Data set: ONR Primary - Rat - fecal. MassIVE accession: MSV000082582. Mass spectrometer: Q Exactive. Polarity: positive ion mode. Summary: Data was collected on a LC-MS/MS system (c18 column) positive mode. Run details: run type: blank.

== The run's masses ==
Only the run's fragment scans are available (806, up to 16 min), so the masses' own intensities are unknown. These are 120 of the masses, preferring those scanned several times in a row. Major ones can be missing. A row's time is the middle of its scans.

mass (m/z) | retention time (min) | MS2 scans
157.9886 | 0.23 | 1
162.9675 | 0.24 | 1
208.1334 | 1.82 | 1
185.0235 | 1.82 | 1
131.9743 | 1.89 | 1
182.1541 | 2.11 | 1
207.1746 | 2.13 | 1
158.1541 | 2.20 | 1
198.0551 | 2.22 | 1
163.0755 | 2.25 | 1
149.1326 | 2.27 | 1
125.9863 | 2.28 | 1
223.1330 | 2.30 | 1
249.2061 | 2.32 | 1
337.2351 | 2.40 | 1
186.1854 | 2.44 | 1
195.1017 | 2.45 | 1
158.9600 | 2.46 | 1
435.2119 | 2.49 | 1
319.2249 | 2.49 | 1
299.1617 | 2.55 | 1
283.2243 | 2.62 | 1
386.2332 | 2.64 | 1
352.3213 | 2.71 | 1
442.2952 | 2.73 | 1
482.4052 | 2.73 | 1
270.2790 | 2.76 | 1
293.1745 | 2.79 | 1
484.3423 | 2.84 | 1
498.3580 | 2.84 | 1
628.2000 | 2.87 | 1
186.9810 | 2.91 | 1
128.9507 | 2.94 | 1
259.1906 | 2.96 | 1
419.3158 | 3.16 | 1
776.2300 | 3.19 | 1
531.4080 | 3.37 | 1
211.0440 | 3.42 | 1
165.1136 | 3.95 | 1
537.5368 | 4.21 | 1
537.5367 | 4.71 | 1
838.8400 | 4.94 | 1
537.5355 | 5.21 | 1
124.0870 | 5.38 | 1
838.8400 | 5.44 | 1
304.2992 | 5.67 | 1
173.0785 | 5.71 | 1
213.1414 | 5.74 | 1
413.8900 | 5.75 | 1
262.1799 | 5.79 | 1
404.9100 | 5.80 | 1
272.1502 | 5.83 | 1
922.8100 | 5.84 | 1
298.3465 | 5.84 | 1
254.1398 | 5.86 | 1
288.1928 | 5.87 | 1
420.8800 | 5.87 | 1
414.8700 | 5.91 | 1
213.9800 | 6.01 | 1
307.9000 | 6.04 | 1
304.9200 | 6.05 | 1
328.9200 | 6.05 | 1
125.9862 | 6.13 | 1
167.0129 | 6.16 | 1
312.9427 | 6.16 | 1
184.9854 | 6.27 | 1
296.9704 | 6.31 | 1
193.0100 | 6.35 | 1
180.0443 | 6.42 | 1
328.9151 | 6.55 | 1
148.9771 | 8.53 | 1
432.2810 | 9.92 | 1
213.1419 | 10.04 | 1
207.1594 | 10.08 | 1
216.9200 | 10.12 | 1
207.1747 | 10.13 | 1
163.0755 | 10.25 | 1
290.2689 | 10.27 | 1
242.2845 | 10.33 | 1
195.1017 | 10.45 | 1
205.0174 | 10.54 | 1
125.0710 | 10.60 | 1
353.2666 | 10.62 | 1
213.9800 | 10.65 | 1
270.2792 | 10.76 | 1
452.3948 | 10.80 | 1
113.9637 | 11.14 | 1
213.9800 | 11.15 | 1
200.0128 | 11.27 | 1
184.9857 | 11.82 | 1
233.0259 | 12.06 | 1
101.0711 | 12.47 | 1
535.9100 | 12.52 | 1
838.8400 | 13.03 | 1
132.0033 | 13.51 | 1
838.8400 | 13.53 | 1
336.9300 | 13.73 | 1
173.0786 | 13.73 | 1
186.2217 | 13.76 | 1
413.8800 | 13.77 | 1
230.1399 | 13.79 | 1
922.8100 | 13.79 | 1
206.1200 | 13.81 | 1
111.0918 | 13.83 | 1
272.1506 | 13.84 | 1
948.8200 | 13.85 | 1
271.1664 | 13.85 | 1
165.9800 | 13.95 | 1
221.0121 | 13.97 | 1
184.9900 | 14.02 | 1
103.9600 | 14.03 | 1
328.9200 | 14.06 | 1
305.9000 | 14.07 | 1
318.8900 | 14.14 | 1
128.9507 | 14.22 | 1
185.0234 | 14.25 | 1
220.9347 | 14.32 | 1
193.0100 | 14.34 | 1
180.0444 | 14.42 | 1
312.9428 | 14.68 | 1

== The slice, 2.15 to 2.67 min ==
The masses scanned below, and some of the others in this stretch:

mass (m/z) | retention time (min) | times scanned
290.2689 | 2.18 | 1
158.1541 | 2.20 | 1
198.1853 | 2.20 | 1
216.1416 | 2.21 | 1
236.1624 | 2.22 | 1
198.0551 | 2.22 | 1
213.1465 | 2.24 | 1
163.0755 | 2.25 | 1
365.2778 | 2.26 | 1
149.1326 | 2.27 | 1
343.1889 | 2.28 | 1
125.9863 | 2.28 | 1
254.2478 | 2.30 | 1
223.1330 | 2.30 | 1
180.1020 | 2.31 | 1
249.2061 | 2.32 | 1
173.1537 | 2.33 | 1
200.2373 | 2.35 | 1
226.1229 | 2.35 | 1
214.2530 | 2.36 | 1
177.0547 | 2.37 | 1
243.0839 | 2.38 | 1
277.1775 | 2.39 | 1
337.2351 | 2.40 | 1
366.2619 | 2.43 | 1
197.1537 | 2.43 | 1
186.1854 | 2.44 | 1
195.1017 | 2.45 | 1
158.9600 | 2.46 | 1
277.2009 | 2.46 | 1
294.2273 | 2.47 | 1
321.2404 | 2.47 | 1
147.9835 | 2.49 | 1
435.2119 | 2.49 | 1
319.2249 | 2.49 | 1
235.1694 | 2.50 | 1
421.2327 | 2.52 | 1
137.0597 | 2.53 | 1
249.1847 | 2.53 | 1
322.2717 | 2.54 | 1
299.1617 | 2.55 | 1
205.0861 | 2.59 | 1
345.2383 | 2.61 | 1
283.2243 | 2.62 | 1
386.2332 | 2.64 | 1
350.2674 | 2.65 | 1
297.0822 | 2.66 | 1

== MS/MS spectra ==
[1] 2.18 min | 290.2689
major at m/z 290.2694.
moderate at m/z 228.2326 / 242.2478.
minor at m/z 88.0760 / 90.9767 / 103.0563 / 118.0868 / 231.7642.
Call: Best ion formula, uncertain: C16H36NO3+.
Peak assignments: 290.2694 C16H36NO3+ precursor; 242.2478 C15H32NO+ (CH4O2 lost); 228.2326 C14H30NO+ (C2H6O2 lost); 118.0868 C5H12NO2+ (C11H24O lost); 88.0760 C4H10NO+
Ranked candidates: N,N-bis(2-hydroxyethyl)dodecan-1-amine oxide, CCCCCCCCCCCC[N+]([O-])(CCO)CCO as [M+H]+: 0.08; 3-[2-hydroxydodecyl(methyl)amino]propane-1,2-diol, CCCCCCCCCCC(O)CN(C)CC(O)CO as [M+H]+: 0.05; decyl-tris(2-hydroxyethyl)azanium, CCCCCCCCCC[N+](CCO)(CCO)CCO as [M]+: 0.04; not listed: 0.83

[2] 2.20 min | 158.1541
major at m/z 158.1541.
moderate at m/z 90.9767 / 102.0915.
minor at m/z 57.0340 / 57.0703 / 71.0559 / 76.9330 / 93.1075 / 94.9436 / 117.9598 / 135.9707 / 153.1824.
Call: Likely formula C9H19NO ([M+H]+, ion C9H20NO+).
Peak assignments: 158.1541 C9H20NO+ precursor; 102.0915 C5H12NO+ (C4H8 lost); 57.0703 C4H9+ (C5H11NO lost); 57.0340 C3H5O+ (C6H15N lost)

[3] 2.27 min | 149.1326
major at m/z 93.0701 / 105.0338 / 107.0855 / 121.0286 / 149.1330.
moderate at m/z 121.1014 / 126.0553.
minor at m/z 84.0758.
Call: Composition C11H17+; not identified further.

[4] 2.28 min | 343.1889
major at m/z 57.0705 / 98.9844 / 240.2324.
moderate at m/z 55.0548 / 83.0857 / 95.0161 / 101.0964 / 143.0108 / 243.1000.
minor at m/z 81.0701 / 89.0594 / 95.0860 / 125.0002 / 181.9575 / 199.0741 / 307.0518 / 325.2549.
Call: Best ion formula, uncertain: C14H32O7P+.
Peak assignments: 243.1000 C8H20O6P+ (C6H12O lost); 199.0741 C6H16O5P+ (C8H16O2 lost); 143.0108 C2H8O5P+; 125.0002 C2H6O4P+; 101.0964 C6H13O+; 98.9844 H4O4P+; 95.0860 C7H11+; 89.0594 C4H9O2+; 83.0857 C6H11+; 81.0701 C6H9+; 57.0705 C4H9+; 55.0548 C4H7+
Ranked candidates for C14H31O7P [M+H]+: bis(2-butoxyethyl) 2-hydroxyethyl phosphate, CCCCOCCOP(=O)(OCCO)OCCOCCCC: 0.27; not listed: 0.73

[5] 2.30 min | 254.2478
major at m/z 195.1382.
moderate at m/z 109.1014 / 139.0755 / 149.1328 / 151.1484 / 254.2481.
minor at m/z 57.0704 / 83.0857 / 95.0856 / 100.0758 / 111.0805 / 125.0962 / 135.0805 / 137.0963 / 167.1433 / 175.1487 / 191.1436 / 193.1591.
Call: Best ion formula, uncertain: C16H32NO+. Another ion of the same compound would help confirm this. Some main peaks are unassigned, so the spectrum may be mixed.

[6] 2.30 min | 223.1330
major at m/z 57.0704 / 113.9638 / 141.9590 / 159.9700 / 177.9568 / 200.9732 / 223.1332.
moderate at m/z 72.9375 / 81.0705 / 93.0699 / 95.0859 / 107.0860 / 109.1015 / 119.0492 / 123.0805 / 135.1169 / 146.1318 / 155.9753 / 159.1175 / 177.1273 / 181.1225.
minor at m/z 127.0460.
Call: Best ion formula, uncertain: C13H19O3+. This spectrum alone may not be enough to confirm it.

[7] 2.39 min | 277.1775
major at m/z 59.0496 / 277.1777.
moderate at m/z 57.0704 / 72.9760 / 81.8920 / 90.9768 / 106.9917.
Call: Best ion formula, uncertain: C15H26NaO3+. Another ion of the same compound would help confirm this.
Peak assignments: 277.1777 C15H26NaO3+ precursor; 59.0496 C3H7O+; 57.0704 C4H9+

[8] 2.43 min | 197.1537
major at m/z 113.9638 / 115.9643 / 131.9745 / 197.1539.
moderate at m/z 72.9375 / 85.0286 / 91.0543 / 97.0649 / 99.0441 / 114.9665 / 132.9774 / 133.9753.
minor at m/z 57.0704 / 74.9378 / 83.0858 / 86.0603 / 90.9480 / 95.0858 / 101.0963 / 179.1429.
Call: Best ion formula, uncertain: C12H21O2+. Some main peaks are unassigned, so the spectrum may be mixed.

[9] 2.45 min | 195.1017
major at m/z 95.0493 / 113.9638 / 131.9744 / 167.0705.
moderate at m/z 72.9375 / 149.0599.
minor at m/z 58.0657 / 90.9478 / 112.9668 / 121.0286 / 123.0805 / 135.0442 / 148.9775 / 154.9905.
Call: Best ion formula, uncertain: C11H15O3+. Some main peaks are unassigned, so the spectrum may be mixed.

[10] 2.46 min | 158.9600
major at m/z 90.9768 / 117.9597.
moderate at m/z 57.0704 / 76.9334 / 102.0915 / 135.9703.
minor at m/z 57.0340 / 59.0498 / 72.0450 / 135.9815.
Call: Reads as inorganic or metal-containing ion.

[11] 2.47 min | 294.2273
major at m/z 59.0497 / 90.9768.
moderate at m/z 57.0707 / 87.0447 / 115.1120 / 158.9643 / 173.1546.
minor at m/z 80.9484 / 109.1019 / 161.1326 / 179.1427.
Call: Best ion formula, uncertain: C14H32NO5+.
Peak assignments: 173.1546 C10H21O2+ (C4H11NO3 lost); 115.1120 C7H15O+ (C7H17NO4 lost); 109.1019 C8H13+; 87.0447 C4H7O2+; 59.0497 C3H7O+; 57.0707 C4H9+

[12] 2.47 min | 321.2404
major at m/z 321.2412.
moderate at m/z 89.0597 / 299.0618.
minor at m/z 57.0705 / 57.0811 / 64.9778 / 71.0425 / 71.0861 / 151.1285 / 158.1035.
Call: Composition C18H34NaO3+; not identified further. Another ion of the same compound would help confirm this.

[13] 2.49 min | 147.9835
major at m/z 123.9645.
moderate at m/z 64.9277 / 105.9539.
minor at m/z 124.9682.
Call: Reads as inorganic or metal-containing ion.

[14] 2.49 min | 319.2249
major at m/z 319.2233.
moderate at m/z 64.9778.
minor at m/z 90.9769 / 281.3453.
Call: Composition C18H32NaO3+; not identified further. Another ion of the same compound would help confirm this.

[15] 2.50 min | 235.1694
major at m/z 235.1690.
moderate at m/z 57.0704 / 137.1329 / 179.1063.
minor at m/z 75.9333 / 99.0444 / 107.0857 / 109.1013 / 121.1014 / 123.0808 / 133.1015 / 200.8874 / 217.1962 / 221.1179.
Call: [M+H]+ of C15H22O2; best candidate, uncertain: 3,5-Ditert-butyl-4-hydroxybenzaldehyde, CC(C)(C)c1cc(C=O)cc(C(C)(C)C)c1O. Likely class: Prenol lipids.
Peak assignments: 235.1690 C15H23O2+ precursor; 179.1063 C11H15O2+ (C4H8 lost); 137.1329 C10H17+ (C5H6O2 lost); 133.1015 C10H13+ (C5H10O2 lost); 123.0808 C8H11O+ (C7H12O lost); 121.1014 C9H13+ (C6H10O2 lost); 109.1013 C8H13+ (C7H10O2 lost); 107.0857 C8H11+ (C7H12O2 lost); 99.0444 C5H7O2+ (C10H16 lost); 57.0704 C4H9+ (C11H14O2 lost)
Ranked candidates for C15H22O2 [M+H]+: 3,5-Ditert-butyl-4-hydroxybenzaldehyde, CC(C)(C)c1cc(C=O)cc(C(C)(C)C)c1O: 0.57; 3,5-Di-tert-butylsalicylaldehyde, CC(C)(C)c1cc(C=O)c(O)c(C(C)(C)C)c1: 0.07; (1,7,7-trimethyl-2-bicyclo[2.2.1]heptanyl) pent-4-ynoate, C#CCCC(=O)OC1CC2CCC1(C)C2(C)C: 0.03; not listed: 0.33

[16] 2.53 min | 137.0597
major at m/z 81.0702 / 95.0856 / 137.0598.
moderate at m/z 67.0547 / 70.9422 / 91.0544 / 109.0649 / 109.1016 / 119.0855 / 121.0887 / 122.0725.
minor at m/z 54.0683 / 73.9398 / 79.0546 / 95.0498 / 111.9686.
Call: Composition C8H9O2+; not identified further.

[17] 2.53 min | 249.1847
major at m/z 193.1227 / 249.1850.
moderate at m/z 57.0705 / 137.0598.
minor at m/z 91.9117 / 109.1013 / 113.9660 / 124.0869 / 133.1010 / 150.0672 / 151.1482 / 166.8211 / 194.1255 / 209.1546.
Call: Likely 3',5'-Bis(tert-butyl)-4'-hydroxyacetophenone, CC(=O)c1cc(C(C)(C)C)c(O)c(C(C)(C)C)c1 or a close isomer (C16H24O2, [M+H]+).
Peak assignments: 249.1850 C16H25O2+ precursor; 209.1546 C13H21O2+ (C3H4 lost); 193.1227 C12H17O2+ (C4H8 lost); 151.1482 C11H19+ (C5H6O2 lost); 137.0598 C8H9O2+ (C8H16 lost); 133.1010 C10H13+ (C6H12O2 lost); 57.0705 C4H9+ (C12H16O2 lost)
Ranked candidates for C16H24O2 [M+H]+: 3',5'-Bis(tert-butyl)-4'-hydroxyacetophenone, CC(=O)c1cc(C(C)(C)C)c(O)c(C(C)(C)C)c1: 0.46; 1-(3,5-ditert-butyl-2-hydroxyphenyl)ethanone, CC(=O)c1cc(C(C)(C)C)cc(C(C)(C)C)c1O: 0.03; 7-tert-butyl-2,2,8-trimethyl-3,4-dihydrochromen-6-ol, Cc1c2c(cc(O)c1C(C)(C)C)CCC(C)(C)O2: 0.03; not listed: 0.48

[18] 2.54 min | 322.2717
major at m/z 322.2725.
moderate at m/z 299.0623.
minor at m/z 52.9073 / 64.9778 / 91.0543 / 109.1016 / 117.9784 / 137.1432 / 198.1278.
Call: Composition C18H37NNaO2+; not identified further. Another ion of the same compound would help confirm this.

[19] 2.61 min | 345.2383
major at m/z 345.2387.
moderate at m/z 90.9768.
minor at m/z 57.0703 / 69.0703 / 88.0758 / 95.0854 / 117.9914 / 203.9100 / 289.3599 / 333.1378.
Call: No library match. No formula scored well.

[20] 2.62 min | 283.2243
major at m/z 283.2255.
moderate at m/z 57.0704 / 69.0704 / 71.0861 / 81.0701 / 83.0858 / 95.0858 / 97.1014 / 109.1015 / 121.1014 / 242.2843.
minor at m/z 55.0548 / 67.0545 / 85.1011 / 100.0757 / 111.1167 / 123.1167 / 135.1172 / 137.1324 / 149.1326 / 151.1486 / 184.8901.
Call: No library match. No formula scored well.

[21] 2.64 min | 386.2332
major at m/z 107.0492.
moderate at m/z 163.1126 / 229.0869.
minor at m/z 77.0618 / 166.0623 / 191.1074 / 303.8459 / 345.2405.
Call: Likely formula C23H28O4 ([M+NH4]+, ion C23H32NO4+). Likely class: Benzene and substituted derivatives.
Peak assignments: 229.0869 C14H13O3+ (C9H19NO lost); 191.1074 C12H15O2+ (C11H17NO2 lost); 163.1126 C11H15O+; 107.0492 C7H7O+
Ranked candidates for C23H28O4 [M+NH4]+: CC(C)(C)c1cc(C=O)cc(Cc2cc(C=O)cc(C(C)(C)C)c2O)c1O: 0.12; CC(C)(C)c1cc(Cc2ccc(OC=O)c(C(C)(C)C)c2)ccc1OC=O (in silico): 0.03; not listed: 0.85

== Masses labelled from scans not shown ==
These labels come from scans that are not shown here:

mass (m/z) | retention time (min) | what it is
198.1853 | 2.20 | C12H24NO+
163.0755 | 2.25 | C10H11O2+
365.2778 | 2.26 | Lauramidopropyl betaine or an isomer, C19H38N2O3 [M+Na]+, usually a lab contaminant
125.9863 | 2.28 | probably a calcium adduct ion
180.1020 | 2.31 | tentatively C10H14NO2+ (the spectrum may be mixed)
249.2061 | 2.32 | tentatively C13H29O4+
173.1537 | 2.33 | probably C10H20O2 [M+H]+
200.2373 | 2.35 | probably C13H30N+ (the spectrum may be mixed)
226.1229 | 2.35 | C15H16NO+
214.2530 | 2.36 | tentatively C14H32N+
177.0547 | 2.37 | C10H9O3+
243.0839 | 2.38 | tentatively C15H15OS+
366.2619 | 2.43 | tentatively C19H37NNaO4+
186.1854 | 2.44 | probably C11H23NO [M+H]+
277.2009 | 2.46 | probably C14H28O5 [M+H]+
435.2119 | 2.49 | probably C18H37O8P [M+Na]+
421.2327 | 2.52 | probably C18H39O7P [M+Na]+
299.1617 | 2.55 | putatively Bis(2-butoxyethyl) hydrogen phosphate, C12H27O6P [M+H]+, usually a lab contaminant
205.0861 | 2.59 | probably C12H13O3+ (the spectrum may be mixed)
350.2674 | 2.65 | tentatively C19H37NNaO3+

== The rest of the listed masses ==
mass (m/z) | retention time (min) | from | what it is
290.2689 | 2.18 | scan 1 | tentatively C16H36NO3+
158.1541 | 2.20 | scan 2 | probably C9H19NO [M+H]+
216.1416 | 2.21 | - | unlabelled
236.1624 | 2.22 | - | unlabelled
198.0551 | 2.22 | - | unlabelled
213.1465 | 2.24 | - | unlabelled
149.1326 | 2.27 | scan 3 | probably C11H17+
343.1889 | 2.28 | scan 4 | tentatively C14H32O7P+
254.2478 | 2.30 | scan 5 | tentatively C16H32NO+ (the spectrum may be mixed)
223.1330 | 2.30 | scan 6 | tentatively C13H19O3+
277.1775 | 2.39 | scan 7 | tentatively C15H26NaO3+
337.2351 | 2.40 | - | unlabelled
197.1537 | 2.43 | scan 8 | tentatively C12H21O2+ (the spectrum may be mixed)
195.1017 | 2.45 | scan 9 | tentatively C11H15O3+ (the spectrum may be mixed)
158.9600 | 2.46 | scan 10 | probably an inorganic or metal-containing ion
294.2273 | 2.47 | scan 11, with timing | probably [M+NH4]+ of the molecule that gives 277.2009 (C14H28O5)
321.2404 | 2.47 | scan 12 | probably C18H34NaO3+
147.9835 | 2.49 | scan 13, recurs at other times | probably an inorganic or metal-containing ion (perhaps background, or a peak's tail)
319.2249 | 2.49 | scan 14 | probably C18H32NaO3+
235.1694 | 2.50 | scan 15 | tentatively 3,5-Ditert-butyl-4-hydroxybenzaldehyde, C15H22O2 [M+H]+, usually a lab contaminant
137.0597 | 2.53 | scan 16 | probably C8H9O2+
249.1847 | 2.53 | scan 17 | likely 3',5'-Bis(tert-butyl)-4'-hydroxyacetophenone or an isomer, C16H24O2 [M+H]+, usually a lab contaminant
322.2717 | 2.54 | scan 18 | probably C18H37NNaO2+
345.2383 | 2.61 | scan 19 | unlabelled
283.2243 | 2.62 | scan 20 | unlabelled
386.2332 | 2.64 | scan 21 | probably C23H28O4 [M+NH4]+
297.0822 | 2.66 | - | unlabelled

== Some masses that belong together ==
- At 2.46 min, 2 masses probably come from one molecule, C14H28O5: 277.2009 [M+H]+ and 294.2273 [M+NH4]+.